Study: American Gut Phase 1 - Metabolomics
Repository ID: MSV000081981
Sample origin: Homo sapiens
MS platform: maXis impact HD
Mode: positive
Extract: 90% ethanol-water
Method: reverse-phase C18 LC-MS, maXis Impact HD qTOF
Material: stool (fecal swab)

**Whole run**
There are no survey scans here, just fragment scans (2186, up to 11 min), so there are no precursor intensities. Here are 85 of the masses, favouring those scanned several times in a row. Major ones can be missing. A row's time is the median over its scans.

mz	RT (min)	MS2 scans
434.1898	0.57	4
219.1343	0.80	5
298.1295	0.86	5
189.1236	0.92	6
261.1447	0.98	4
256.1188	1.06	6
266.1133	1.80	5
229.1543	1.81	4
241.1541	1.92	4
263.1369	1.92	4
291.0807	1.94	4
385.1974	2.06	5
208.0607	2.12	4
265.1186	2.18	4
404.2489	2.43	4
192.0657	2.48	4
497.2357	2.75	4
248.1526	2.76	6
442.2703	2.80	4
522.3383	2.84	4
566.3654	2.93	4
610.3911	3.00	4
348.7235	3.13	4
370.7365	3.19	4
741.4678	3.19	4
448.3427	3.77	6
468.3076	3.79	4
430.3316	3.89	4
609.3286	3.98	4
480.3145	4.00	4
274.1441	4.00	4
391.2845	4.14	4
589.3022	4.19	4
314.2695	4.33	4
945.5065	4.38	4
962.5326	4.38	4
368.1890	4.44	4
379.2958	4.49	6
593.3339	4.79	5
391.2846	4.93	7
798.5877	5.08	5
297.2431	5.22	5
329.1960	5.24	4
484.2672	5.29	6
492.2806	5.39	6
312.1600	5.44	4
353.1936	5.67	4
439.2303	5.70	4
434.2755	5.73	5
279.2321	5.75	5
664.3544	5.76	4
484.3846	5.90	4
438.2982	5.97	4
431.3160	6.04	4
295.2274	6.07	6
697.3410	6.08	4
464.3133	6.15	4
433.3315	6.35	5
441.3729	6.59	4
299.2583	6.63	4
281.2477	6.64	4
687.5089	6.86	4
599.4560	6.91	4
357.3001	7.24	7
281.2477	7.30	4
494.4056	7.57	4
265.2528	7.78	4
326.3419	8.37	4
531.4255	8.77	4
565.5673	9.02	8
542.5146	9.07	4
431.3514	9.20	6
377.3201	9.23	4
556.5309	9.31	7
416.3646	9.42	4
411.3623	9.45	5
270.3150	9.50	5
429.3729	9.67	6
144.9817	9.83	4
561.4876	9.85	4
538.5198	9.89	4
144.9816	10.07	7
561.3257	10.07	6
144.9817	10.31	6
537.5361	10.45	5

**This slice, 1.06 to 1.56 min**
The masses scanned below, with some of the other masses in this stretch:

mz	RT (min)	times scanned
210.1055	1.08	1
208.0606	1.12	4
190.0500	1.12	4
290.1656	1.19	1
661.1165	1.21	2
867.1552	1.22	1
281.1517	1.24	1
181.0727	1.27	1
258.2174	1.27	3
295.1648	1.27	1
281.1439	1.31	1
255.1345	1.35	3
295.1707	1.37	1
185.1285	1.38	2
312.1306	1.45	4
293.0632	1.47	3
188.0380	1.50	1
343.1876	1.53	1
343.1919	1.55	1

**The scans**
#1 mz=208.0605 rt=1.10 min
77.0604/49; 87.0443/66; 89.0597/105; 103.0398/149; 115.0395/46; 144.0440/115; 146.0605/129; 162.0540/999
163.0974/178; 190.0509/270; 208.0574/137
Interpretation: The ion is C10H10NO4+. This scan alone may not settle the call.

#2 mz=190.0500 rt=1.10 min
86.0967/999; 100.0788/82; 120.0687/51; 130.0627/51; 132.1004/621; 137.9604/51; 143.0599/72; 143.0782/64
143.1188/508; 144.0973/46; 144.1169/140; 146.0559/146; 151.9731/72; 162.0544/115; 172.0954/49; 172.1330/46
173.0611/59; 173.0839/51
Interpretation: Best ion formula, uncertain: C10H8NO3+. This scan alone may not settle the call. Much of the strong signal is not assigned to this ion.

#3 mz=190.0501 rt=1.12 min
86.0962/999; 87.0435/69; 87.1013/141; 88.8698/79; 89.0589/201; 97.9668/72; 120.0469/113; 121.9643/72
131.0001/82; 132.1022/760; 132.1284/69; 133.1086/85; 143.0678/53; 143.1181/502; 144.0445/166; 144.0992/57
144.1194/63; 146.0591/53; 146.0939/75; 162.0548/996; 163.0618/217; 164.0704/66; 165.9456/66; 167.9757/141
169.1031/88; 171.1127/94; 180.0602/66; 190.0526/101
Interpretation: Best ion formula, uncertain: C10H8NO3+. This scan alone may not settle the call. Much of the strong signal is not assigned to this ion.

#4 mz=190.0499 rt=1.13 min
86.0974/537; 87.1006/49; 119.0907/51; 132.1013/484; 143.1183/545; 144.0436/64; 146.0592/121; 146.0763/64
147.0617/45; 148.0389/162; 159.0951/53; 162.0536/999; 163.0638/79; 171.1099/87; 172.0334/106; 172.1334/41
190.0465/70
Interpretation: Best ion formula, uncertain: C10H8NO3+. This scan alone may not settle the call. Much of the strong signal is not assigned to this ion.

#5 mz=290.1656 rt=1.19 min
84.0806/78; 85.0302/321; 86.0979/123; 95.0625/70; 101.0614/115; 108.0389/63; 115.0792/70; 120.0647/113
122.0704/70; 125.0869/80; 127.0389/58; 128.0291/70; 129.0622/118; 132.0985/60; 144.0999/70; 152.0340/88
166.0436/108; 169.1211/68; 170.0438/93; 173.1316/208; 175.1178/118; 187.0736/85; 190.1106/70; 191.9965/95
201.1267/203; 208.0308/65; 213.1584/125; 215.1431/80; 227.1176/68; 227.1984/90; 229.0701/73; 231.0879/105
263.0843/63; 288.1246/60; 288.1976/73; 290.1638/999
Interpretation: Low-mass fragments fit 84.0806 C5H10N+. Possible markers: 84.0806 (lysine or pipecolate immonium). Formula: undetermined. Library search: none.

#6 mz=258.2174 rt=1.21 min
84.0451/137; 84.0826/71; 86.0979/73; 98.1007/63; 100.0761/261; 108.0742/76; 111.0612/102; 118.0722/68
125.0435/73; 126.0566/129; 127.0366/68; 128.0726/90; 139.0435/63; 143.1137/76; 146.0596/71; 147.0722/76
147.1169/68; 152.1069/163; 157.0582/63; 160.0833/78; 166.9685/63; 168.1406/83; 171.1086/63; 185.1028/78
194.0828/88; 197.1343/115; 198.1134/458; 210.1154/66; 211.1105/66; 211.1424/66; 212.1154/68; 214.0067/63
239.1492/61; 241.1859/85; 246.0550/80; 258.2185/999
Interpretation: Best ion formula, uncertain: C13H28N3O2+. The call may need more than this one scan.

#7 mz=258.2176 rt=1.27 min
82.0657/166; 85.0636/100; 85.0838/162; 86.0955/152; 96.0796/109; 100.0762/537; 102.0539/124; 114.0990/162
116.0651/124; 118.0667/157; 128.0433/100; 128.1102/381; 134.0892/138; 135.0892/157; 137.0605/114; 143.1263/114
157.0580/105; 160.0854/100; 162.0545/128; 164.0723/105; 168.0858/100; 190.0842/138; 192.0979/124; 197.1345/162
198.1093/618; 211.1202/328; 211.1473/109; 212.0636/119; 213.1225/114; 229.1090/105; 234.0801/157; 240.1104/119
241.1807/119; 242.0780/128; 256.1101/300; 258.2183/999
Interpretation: Low-mass fragments fit 100.0762 C5H10NO+, 82.0657 C5H8N+. Formula: undetermined. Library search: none.

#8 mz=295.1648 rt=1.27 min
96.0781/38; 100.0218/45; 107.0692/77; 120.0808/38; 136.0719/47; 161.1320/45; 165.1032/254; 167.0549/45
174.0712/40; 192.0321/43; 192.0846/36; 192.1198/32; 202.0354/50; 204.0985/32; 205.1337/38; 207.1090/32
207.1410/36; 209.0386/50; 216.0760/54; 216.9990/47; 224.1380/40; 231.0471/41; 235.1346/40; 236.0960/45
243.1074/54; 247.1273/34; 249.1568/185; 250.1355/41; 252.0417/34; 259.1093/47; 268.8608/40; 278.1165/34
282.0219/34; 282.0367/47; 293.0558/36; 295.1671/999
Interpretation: Low-mass fragments fit 161.1320 C12H17+, 120.0808 C8H10N+. Formula: undetermined. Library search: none.

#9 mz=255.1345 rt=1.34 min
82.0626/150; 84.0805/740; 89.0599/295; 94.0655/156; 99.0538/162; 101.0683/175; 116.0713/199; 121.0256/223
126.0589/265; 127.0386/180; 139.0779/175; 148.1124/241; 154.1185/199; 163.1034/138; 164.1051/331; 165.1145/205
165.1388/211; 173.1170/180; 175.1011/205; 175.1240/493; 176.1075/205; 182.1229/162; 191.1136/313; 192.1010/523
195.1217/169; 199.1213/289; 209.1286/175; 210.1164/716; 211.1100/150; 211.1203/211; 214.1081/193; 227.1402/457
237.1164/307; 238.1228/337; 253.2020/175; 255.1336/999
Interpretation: Best ion formula, uncertain: C12H19N2O4+. This scan alone may not settle the call.

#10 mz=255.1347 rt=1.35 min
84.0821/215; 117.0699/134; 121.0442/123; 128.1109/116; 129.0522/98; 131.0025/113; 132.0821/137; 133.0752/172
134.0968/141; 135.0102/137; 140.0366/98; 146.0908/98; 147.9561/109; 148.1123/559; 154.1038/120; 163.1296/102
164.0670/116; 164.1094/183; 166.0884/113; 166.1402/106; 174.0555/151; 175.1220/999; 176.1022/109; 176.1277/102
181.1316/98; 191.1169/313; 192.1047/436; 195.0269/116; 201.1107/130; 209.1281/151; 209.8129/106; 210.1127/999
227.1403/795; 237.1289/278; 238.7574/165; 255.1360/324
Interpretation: The ion is C12H19N2O4+. This scan alone may not settle the call.

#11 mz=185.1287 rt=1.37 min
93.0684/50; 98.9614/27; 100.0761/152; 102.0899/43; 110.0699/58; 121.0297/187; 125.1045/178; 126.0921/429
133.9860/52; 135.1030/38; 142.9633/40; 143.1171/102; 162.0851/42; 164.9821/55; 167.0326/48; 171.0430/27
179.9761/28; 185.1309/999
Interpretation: Mass differences fit C2H2O to 143.1171. Low-mass fragments fit 100.0761 C5H10NO+. Formula: undetermined. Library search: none.

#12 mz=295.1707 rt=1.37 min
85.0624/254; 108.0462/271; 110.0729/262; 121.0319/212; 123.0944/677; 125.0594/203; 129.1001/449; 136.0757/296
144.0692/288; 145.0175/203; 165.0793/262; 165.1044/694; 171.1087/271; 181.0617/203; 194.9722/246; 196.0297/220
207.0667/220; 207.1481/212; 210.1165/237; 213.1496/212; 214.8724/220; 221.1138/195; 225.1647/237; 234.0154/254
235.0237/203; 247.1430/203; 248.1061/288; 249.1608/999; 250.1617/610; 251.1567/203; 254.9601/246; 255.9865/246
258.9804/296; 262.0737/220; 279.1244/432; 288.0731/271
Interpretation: Low-mass fragments fit 125.0594 C7H9O2+. Formula: undetermined. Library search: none.

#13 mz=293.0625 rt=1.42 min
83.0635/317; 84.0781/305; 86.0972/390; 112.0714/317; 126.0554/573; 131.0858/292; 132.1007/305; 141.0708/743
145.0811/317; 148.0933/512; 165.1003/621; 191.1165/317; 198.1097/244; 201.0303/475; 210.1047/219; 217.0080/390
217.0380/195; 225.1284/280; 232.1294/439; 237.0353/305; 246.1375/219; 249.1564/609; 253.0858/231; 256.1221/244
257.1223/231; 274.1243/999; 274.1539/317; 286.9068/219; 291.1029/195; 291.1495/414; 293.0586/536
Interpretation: Formula: undetermined. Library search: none.

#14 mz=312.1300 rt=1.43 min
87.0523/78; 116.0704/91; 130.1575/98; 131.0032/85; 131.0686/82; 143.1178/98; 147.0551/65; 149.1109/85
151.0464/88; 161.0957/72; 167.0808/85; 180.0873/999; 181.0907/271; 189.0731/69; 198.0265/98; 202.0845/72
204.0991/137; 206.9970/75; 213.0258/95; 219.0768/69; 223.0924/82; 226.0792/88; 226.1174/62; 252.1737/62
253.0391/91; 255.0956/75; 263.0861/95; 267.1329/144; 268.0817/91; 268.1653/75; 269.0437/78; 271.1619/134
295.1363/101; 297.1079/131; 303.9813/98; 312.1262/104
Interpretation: Best ion formula, uncertain: C12H18N5O5+. Confidence 0.66.
Peaks:
297.1079 = C11H15N5O5+•
267.1329 = C11H17N5O3+•
219.0768 = C11H11N2O3+ (loss of CH7N3O2)
213.0258 = C6H5N4O5+ (loss of C6H13N)
198.0265 = C5H4N5O4+
167.0808 = C8H11N2O2+
147.0551 = C8H7N2O+
143.1178 = C7H15N2O+
116.0704 = C5H10NO2+
Ranked candidates for C12H17N5O5 [M+H]+:
N2,N2-Dimethylguanosine, CN(C)c1nc2c(ncn2C2OC(CO)C(O)C2O)c(=O)[nH]1 (0.36)
not listed (0.64)

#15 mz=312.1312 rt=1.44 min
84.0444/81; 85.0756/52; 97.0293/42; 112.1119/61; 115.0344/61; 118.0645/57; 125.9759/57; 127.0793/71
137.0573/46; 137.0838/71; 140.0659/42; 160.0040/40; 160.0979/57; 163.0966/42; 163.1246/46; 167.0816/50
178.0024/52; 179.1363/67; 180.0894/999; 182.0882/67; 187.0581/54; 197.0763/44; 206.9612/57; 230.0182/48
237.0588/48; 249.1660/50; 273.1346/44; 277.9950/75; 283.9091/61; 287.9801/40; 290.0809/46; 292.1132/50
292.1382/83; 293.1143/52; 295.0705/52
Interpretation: Mass differences fit C5H8O4 to 180.0894. Low-mass fragments fit 167.0816 C8H11N2O2+, 112.1119 C7H14N+, 85.0756 C4H9N2+, 84.0444 C4H6NO+. Formula: undetermined. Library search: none.

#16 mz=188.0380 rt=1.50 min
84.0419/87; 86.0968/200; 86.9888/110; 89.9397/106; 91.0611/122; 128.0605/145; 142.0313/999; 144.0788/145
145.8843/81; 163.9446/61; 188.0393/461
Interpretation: C7H10NO3S+; most likely C7H9NO3S as [M+H]+. No structure assigned. This scan alone may not settle the call. Confidence 0.73.
Peaks:
188.0393 = C7H10NO3S+ (precursor)
142.0313 = C6H8NOS+ (loss of CH2O2)

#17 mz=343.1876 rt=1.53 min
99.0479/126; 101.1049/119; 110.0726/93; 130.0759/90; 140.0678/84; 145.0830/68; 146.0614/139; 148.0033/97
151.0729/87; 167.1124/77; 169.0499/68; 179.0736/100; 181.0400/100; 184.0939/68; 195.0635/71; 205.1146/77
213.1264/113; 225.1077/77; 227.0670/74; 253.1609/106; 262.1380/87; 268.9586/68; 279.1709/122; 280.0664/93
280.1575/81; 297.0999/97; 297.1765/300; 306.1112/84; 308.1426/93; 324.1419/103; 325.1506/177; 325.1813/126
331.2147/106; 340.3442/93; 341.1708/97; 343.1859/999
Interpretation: Mass differences fit CH2O2 + H2O to 279.1709. Low-mass fragments fit 169.0499 C8H9O4+. Formula: undetermined. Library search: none.

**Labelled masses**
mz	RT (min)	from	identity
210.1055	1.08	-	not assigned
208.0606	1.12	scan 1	probably C10H10NO4+
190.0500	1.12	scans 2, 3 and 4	tentatively C10H8NO3+ (the spectrum may be mixed)
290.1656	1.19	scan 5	not assigned
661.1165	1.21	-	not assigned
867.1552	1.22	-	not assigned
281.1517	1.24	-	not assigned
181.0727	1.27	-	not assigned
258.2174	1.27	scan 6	tentatively C13H28N3O2+
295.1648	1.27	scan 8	not assigned
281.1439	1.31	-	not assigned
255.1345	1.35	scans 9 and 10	tentatively C12H19N2O4+
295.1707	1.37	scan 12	not assigned
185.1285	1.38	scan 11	not assigned
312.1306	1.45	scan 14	tentatively C12H18N5O5+
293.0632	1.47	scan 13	not assigned
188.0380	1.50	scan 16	probably C7H9NO3S [M+H]+
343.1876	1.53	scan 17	not assigned
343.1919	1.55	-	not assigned